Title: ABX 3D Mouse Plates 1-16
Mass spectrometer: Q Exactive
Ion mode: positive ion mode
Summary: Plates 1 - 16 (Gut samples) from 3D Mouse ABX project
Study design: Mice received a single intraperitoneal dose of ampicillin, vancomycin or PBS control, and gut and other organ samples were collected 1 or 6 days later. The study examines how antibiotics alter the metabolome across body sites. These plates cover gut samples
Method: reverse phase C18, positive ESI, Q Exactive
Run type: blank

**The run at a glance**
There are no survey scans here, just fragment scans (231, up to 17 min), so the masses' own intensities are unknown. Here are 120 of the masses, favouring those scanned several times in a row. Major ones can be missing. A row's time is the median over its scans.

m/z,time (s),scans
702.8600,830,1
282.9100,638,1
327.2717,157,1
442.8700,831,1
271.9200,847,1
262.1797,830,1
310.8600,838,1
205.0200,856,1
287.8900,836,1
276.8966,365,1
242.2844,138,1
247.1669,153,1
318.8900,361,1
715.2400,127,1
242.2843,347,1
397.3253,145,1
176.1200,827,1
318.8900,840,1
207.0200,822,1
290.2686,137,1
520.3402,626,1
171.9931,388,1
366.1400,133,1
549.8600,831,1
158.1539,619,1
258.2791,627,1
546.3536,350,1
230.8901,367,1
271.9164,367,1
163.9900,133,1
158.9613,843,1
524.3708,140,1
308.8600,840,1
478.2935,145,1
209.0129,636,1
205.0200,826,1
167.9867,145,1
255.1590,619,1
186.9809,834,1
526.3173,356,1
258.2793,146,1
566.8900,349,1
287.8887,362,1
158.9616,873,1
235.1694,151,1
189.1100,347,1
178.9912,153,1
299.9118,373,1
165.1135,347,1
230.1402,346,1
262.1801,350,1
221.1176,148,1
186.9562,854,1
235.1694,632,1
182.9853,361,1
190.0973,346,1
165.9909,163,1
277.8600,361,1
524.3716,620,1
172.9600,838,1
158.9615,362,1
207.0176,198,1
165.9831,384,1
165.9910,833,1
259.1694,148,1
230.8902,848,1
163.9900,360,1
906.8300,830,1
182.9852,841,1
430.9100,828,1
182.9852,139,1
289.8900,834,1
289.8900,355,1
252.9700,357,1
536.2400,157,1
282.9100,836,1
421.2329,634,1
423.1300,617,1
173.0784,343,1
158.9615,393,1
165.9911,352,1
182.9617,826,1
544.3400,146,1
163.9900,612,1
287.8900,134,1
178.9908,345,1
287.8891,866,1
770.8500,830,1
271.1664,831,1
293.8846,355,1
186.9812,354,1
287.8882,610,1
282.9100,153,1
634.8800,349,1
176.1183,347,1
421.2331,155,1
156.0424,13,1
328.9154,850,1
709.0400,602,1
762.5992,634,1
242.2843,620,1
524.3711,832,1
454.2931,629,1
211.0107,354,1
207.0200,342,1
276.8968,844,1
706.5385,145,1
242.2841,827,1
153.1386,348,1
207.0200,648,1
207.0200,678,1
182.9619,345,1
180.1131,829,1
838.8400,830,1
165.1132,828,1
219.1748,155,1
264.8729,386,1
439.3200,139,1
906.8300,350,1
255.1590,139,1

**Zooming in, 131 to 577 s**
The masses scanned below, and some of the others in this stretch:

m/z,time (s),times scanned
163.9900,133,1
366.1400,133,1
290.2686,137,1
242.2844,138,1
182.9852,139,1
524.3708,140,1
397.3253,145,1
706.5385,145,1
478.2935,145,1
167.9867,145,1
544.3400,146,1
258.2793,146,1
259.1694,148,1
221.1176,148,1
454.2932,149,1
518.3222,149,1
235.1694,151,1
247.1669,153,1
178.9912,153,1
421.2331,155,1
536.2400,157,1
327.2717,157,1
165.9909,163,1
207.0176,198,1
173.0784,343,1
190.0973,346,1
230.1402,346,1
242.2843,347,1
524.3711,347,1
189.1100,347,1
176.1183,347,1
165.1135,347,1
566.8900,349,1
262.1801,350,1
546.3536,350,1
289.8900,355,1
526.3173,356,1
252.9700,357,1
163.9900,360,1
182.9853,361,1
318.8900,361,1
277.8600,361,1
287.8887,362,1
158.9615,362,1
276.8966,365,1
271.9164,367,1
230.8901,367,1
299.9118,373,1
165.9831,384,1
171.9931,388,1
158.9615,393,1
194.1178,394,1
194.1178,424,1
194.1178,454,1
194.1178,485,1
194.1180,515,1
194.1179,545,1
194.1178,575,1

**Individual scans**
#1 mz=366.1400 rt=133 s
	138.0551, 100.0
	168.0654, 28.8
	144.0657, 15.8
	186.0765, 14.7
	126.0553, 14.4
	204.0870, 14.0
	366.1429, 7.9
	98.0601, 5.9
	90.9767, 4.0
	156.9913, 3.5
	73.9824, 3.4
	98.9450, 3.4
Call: Level 2: Gal.beta.1-4GlcNAc | C14H25NO11 | [M+H-H2O]+ | CC(=O)NC1C(O)OC(CO)C(OC2OC(CO)C(O)C(O)C2O)C1O Could also be Glycan Lacto-N-biose (CC(=O)NC1C(O)OC(CO)C(O)C1OC1OC(CO)C(O)C(O)C1O).
Fragment ions:
  126.0553 C6H8NO2+
  138.0551 C7H8NO2+
  144.0657 C6H10NO3+
  168.0654 C8H10NO3+ (loss of C6H14O7)
  186.0765 C8H12NO4+ (loss of C6H12O6)
  204.0870 C8H14NO5+ (loss of C6H10O5)
  366.1429 C14H24NO10+ (precursor)

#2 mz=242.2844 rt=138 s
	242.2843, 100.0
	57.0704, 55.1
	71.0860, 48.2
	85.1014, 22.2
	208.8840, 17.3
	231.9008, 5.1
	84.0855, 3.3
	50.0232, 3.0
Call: Composition C16H36N+; not identified further. (p = 1.00).
Fragment ions:
  57.0704 C4H9+ (loss of C12H27N)
  71.0860 C5H11+ (loss of C11H25N)
  85.1014 C6H13+ (loss of C10H23N)
  242.2843 C16H36N+ (precursor)

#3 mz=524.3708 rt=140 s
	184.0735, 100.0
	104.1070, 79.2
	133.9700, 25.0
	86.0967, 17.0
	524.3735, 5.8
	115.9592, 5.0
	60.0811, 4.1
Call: Level 3: LPC 18:0 | C26H54NO7P | [M+H]+.
Fragment ions:
  60.0811 C3H10N+
  86.0967 C5H12N+
  104.1070 C5H14NO+
  184.0735 C5H15NO4P+
  524.3735 C26H55NO7P+ (precursor)

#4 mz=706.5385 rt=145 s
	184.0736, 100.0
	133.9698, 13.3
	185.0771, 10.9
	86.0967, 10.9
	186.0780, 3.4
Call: Level 3: PC 30:0 | C38H76NO8P | [M+H]+. Sum composition; the individual chains are not resolved.
Fragment ions:
  86.0967 C5H12N+
  184.0736 C5H15NO4P+

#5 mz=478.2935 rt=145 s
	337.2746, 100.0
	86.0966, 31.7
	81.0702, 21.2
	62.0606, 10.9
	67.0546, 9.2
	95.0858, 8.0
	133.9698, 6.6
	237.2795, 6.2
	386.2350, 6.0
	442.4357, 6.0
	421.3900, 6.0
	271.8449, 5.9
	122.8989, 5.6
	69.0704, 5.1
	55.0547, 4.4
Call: Lipid: LPE 18:2 (C23H44NO7P, [M+H]+).
Fragment ions:
  55.0547 C4H7+
  62.0606 C2H8NO+
  67.0546 C5H7+
  69.0704 C5H9+
  81.0702 C6H9+
  95.0858 C7H11+
  337.2746 C21H37O3+ (loss of C2H8NO4P)

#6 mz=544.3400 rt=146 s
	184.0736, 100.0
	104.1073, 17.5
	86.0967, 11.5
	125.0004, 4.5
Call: Fragments are those of a lysophosphatidylcholine. Mass fits LPC 20:4, C28H50NO7P, as [M+H]+.
Fragment ions:
  86.0967 C5H12N+
  104.1073 C5H14NO+
  125.0004 C2H6O4P+
  184.0736 C5H15NO4P+

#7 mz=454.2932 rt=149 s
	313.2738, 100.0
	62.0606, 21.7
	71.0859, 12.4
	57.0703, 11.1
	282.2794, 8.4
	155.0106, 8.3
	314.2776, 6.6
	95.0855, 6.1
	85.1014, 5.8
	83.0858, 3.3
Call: Level 3: LPE 16:0 | C21H44NO7P | [M+H]+.
Fragment ions:
  57.0703 C4H9+
  62.0606 C2H8NO+
  71.0859 C5H11+
  85.1014 C6H13+
  95.0855 C7H11+
  155.0106 C3H8O5P+
  282.2794 C18H36NO+ (loss of C3H9O6P)
  313.2738 C19H37O3+ (loss of C2H8NO4P)

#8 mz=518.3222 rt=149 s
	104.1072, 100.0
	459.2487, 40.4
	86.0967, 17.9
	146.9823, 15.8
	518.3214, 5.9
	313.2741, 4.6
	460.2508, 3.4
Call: [M+Na]+ of LPC 16:0, C24H50NO7P; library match, given at the level the spectrum supports. Branching and the place of the chain on the backbone are not determined.
Fragment ions:
  86.0967 C5H12N+
  104.1072 C5H14NO+
  146.9823 C2H5NaO4P+
  313.2741 C19H37O3+
  459.2487 C21H41NaO7P+ (loss of C3H9N)
  518.3214 C24H50NNaO7P+ (precursor)

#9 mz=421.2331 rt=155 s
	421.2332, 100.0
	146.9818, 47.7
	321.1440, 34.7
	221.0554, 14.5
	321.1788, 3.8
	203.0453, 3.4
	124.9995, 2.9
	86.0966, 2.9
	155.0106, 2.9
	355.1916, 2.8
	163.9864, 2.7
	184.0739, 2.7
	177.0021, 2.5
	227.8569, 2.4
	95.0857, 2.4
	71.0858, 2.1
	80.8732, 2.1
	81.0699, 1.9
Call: Ion C18H39NaO7P+, likely [M+Na]+ of C18H39O7P; structure open. (p = 0.97).
Fragment ions:
  71.0858 C5H11+
  95.0857 C7H11+
  146.9818 C2H5NaO4P+
  203.0453 C6H13NaO4P+
  221.0554 C6H15NaO5P+
  321.1440 C12H27NaO6P+ (loss of C6H12O)
  421.2332 C18H39NaO7P+ (precursor)

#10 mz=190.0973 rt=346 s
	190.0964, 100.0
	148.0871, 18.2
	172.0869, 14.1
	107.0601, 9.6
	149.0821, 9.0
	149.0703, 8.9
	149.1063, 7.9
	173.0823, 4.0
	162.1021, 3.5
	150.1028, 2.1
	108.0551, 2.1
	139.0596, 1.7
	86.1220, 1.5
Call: Composition C10H12N3O+; not identified further. (p = 1.00).
Fragment ions:
  107.0601 C6H7N2+ (loss of C4H5NO)
  108.0551 C5H6N3+ (loss of C5H6O)
  148.0871 C8H10N3+ (loss of C2H2O)
  149.0703 C8H9N2O+ (loss of C2H3N)
  162.1021 C9H12N3+ (loss of CO)
  172.0869 C10H10N3+ (loss of H2O)
  190.0964 C10H12N3O+ (precursor)

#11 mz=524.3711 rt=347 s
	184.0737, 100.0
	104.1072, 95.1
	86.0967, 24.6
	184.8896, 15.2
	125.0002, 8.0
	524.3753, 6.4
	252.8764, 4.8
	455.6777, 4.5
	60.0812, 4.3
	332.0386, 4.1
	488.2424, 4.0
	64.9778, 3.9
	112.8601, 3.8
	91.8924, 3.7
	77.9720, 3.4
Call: lysophosphatidylcholine; LPC 18:0; C26H54NO7P; [M+H]+.
Fragment ions:
  60.0812 C3H10N+
  86.0967 C5H12N+
  104.1072 C5H14NO+
  125.0002 C2H6O4P+
  184.0737 C5H15NO4P+
  524.3753 C26H55NO7P+ (precursor)

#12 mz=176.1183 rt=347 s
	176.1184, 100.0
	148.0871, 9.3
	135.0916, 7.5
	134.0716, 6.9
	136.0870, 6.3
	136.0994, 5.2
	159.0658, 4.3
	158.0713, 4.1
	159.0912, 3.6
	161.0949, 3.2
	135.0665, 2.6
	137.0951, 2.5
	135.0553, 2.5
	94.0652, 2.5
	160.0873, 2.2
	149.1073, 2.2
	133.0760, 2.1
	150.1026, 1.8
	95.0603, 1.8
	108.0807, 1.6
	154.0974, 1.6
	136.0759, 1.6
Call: Composition C10H14N3+; not identified further. (p = 0.99).
Fragment ions:
  94.0652 C6H8N+ (loss of C4H6N2)
  95.0603 C5H7N2+ (loss of C5H7N)
  108.0807 C7H10N+ (loss of C3H4N2)
  133.0760 C8H9N2+ (loss of C2H5N)
  134.0716 C7H8N3+ (loss of C3H6)
  135.0916 C8H11N2+ (loss of C2H3N)
  136.0870 C7H10N3+ (loss of C3H4)
  136.0994 C8H12N2+•
  137.0951 C7H11N3+•
  148.0871 C8H10N3+ (loss of C2H4)
  149.1073 C9H13N2+ (loss of HCN)
  150.1026 C8H12N3+ (loss of C2H2)
  159.0912 C10H11N2+ (loss of NH3)
  160.0873 C9H10N3+ (loss of CH4)
  161.0949 C9H11N3+•
  176.1184 C10H14N3+ (precursor)

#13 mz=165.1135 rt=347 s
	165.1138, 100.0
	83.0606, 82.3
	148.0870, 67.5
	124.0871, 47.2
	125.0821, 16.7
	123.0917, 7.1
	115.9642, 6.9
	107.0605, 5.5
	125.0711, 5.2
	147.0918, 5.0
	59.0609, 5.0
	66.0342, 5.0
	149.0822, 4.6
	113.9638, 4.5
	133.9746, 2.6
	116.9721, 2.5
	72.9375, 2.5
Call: Composition C8H13N4+; not identified further. (p = 1.00).
Fragment ions:
  59.0609 C2H7N2+ (loss of C6H6N2)
  66.0342 C4H4N+ (loss of C4H9N3)
  83.0606 C4H7N2+ (loss of C4H6N2)
  107.0605 C6H7N2+ (loss of C2H6N2)
  123.0917 C7H11N2+ (loss of CH2N2)
  124.0871 C6H10N3+ (loss of C2H3N)
  125.0821 C5H9N4+ (loss of C3H4)
  148.0870 C8H10N3+ (loss of NH3)
  149.0822 C7H9N4+ (loss of CH4)
  165.1138 C8H13N4+ (precursor)

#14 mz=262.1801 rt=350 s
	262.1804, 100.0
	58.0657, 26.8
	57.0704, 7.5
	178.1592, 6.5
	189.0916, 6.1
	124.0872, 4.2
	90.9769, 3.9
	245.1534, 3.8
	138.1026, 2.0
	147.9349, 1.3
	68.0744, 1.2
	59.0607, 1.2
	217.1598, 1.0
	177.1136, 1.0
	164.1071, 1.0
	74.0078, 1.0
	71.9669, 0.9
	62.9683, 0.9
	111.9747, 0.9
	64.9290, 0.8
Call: Composition C16H24NO2+; not identified further. (p = 1.00).
Fragment ions:
  57.0704 C4H9+
  58.0657 C3H8N+
  178.1592 C12H20N+ (loss of C4H4O2)
  189.0916 C12H13O2+ (loss of C4H11N)
  245.1534 C16H21O2+ (loss of NH3)
  262.1804 C16H24NO2+ (precursor)

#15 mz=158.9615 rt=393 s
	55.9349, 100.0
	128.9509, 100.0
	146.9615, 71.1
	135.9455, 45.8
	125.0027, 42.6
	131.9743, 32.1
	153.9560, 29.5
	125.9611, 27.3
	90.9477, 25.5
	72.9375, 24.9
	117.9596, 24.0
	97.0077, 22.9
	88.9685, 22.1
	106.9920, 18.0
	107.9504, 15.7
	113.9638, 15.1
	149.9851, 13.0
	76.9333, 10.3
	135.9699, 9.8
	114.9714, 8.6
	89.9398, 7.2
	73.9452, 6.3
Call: Likely salt cluster ion. (p = 0.80)

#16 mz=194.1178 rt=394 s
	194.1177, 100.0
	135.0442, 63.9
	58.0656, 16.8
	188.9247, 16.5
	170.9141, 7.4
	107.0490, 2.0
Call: [M]+ of C11H16NO2; a weak lead is (4-carboxyphenyl)methyl-trimethylazanium, C[N+](C)(C)Cc1ccc(C(=O)O)cc1 or something close to it. (p = 0.51). Class: Benzene and substituted derivatives.
Candidates for C11H16NO2 [M]+, with the chance of each:
  (4-carboxyphenyl)methyl-trimethylazanium, C[N+](C)(C)Cc1ccc(C(=O)O)cc1 39%
  (3-carboxyphenyl)methyl-trimethylazanium, C[N+](C)(C)Cc1cccc(C(=O)O)c1 3%
  other 58%
Fragment ions:
  58.0656 C3H8N+ (loss of C8H8O2)
  135.0442 C8H7O2+ (loss of C3H9N)
  194.1177 C11H16NO2+ (precursor)

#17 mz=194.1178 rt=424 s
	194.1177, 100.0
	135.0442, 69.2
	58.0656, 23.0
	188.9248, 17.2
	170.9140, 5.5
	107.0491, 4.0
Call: [M]+ of C11H16NO2; a weak lead is (4-carboxyphenyl)methyl-trimethylazanium, C[N+](C)(C)Cc1ccc(C(=O)O)cc1 or something close to it. (p = 0.52).
Candidates for C11H16NO2 [M]+, with the chance of each:
  (4-carboxyphenyl)methyl-trimethylazanium, C[N+](C)(C)Cc1ccc(C(=O)O)cc1 39%
  (3-carboxyphenyl)methyl-trimethylazanium, C[N+](C)(C)Cc1cccc(C(=O)O)c1 3%
  other 58%
Fragment ions:
  58.0656 C3H8N+ (loss of C8H8O2)
  107.0491 C7H7O+ (loss of C4H9NO)
  135.0442 C8H7O2+ (loss of C3H9N)
  194.1177 C11H16NO2+ (precursor)

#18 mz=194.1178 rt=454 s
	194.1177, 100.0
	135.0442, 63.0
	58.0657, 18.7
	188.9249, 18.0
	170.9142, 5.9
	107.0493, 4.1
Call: [M]+ of C11H16NO2; a weak lead is (4-carboxyphenyl)methyl-trimethylazanium, C[N+](C)(C)Cc1ccc(C(=O)O)cc1 or something close to it. (p = 0.52).
Candidates for C11H16NO2 [M]+, with the chance of each:
  (4-carboxyphenyl)methyl-trimethylazanium, C[N+](C)(C)Cc1ccc(C(=O)O)cc1 39%
  (3-carboxyphenyl)methyl-trimethylazanium, C[N+](C)(C)Cc1cccc(C(=O)O)c1 3%
  other 58%
Fragment ions:
  58.0657 C3H8N+ (loss of C8H8O2)
  107.0493 C7H7O+ (loss of C4H9NO)
  135.0442 C8H7O2+ (loss of C3H9N)
  194.1177 C11H16NO2+ (precursor)

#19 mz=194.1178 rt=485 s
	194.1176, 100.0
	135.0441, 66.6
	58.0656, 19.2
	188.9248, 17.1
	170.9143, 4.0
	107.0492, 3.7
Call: [M]+ of C11H16NO2; a weak lead is (4-carboxyphenyl)methyl-trimethylazanium, C[N+](C)(C)Cc1ccc(C(=O)O)cc1 or something close to it. (p = 0.51).
Candidates for C11H16NO2 [M]+, with the chance of each:
  (4-carboxyphenyl)methyl-trimethylazanium, C[N+](C)(C)Cc1ccc(C(=O)O)cc1 39%
  (3-carboxyphenyl)methyl-trimethylazanium, C[N+](C)(C)Cc1cccc(C(=O)O)c1 3%
  other 58%
Fragment ions:
  58.0656 C3H8N+ (loss of C8H8O2)
  107.0492 C7H7O+ (loss of C4H9NO)
  135.0441 C8H7O2+ (loss of C3H9N)
  194.1176 C11H16NO2+ (precursor)

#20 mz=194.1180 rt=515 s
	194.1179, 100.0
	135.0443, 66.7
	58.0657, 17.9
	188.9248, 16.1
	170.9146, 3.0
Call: [M]+ of C11H16NO2; a weak lead is (4-carboxyphenyl)methyl-trimethylazanium, C[N+](C)(C)Cc1ccc(C(=O)O)cc1 or something close to it. (p = 0.52).
Candidates for C11H16NO2 [M]+, with the chance of each:
  (4-carboxyphenyl)methyl-trimethylazanium, C[N+](C)(C)Cc1ccc(C(=O)O)cc1 39%
  (3-carboxyphenyl)methyl-trimethylazanium, C[N+](C)(C)Cc1cccc(C(=O)O)c1 3%
  other 58%
Fragment ions:
  58.0657 C3H8N+ (loss of C8H8O2)
  135.0443 C8H7O2+ (loss of C3H9N)
  194.1179 C11H16NO2+ (precursor)

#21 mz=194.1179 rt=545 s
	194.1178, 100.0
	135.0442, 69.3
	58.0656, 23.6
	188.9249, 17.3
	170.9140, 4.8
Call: [M]+ of C11H16NO2; a weak lead is (4-carboxyphenyl)methyl-trimethylazanium, C[N+](C)(C)Cc1ccc(C(=O)O)cc1 or something close to it. (p = 0.52).
Candidates for C11H16NO2 [M]+, with the chance of each:
  (4-carboxyphenyl)methyl-trimethylazanium, C[N+](C)(C)Cc1ccc(C(=O)O)cc1 39%
  (3-carboxyphenyl)methyl-trimethylazanium, C[N+](C)(C)Cc1cccc(C(=O)O)c1 3%
  other 58%
Fragment ions:
  58.0656 C3H8N+ (loss of C8H8O2)
  135.0442 C8H7O2+ (loss of C3H9N)
  194.1178 C11H16NO2+ (precursor)

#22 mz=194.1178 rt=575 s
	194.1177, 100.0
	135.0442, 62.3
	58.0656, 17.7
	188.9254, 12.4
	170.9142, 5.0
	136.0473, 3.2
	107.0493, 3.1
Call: [M]+ of C11H16NO2; a weak lead is (4-carboxyphenyl)methyl-trimethylazanium, C[N+](C)(C)Cc1ccc(C(=O)O)cc1 or something close to it. (p = 0.51).
Candidates for C11H16NO2 [M]+, with the chance of each:
  (4-carboxyphenyl)methyl-trimethylazanium, C[N+](C)(C)Cc1ccc(C(=O)O)cc1 39%
  (3-carboxyphenyl)methyl-trimethylazanium, C[N+](C)(C)Cc1cccc(C(=O)O)c1 3%
  other 58%
Fragment ions:
  58.0656 C3H8N+ (loss of C8H8O2)
  107.0493 C7H7O+ (loss of C4H9NO)
  135.0442 C8H7O2+ (loss of C3H9N)
  194.1177 C11H16NO2+ (precursor)

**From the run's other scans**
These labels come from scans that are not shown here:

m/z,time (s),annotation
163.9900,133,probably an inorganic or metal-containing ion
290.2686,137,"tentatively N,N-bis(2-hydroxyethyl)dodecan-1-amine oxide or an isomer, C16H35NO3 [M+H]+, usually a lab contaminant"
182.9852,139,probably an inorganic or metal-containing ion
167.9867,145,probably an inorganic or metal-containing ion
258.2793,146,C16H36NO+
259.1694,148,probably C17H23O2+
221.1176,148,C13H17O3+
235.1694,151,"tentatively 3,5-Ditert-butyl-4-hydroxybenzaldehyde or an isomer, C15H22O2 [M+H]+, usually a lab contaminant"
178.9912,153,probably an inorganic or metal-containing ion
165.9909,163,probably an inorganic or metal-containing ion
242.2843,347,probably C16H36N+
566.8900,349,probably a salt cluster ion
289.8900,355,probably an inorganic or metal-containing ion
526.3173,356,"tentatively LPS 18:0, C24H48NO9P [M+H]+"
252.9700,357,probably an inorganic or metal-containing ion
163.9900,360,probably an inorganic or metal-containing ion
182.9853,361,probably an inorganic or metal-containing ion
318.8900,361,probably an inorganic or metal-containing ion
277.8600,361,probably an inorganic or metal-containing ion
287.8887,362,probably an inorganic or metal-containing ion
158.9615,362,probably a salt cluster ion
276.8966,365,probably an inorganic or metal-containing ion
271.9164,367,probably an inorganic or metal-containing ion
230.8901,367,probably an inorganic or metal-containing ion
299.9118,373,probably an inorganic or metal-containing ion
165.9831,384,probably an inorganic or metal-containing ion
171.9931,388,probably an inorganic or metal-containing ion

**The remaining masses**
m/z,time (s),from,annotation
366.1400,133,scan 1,"putatively Gal.beta.1-4GlcNAc or an isomer, C14H25NO11 [M+H-H2O]+"
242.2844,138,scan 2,C16H36N+
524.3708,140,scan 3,"LPC 18:0, C26H54NO7P [M+H]+"
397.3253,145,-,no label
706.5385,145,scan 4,"PC 30:0, C38H76NO8P [M+H]+"
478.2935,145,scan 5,"LPE 18:2, C23H44NO7P [M+H]+"
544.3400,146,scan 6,"LPC 20:4, C28H50NO7P [M+H]+"
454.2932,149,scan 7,"LPE 16:0, C21H44NO7P [M+H]+"
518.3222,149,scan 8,"putatively LPC 16:0, C24H50NO7P [M+Na]+"
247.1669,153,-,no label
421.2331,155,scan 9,probably C18H39O7P [M+Na]+
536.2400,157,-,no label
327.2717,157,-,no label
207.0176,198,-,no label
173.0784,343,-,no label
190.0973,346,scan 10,C10H12N3O+
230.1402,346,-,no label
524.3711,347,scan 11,"LPC 18:0, C26H54NO7P [M+H]+"
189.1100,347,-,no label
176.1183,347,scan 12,C10H14N3+
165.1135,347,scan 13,C8H13N4+
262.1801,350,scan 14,C16H24NO2+
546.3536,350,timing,probably [M+Na]+ of the molecule that gives 524.3711 (LPC 18:0)
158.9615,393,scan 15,probably a salt cluster ion
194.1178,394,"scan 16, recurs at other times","tentatively (4-carboxyphenyl)methyl-trimethylazanium or an isomer, C11H16NO2 [M]+, usually a lab contaminant (perhaps background, or a peak's tail)"
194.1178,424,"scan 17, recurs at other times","tentatively (4-carboxyphenyl)methyl-trimethylazanium or an isomer, C11H16NO2 [M]+, usually a lab contaminant (perhaps background, or a peak's tail)"
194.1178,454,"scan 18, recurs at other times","tentatively (4-carboxyphenyl)methyl-trimethylazanium or an isomer, C11H16NO2 [M]+, usually a lab contaminant (perhaps background, or a peak's tail)"
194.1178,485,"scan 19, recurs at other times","tentatively (4-carboxyphenyl)methyl-trimethylazanium or an isomer, C11H16NO2 [M]+, usually a lab contaminant (perhaps background, or a peak's tail)"
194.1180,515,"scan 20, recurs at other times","tentatively (4-carboxyphenyl)methyl-trimethylazanium or an isomer, C11H16NO2 [M]+, usually a lab contaminant (perhaps background, or a peak's tail)"
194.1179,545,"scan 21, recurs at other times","tentatively (4-carboxyphenyl)methyl-trimethylazanium or an isomer, C11H16NO2 [M]+, usually a lab contaminant (perhaps background, or a peak's tail)"
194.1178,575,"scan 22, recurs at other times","tentatively (4-carboxyphenyl)methyl-trimethylazanium or an isomer, C11H16NO2 [M]+, usually a lab contaminant (perhaps background, or a peak's tail)"

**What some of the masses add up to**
- At 347 s, 2 masses probably come from one molecule, LPC 18:0 (C26H54NO7P): 524.3711 [M+H]+ and 546.3536 [M+Na]+.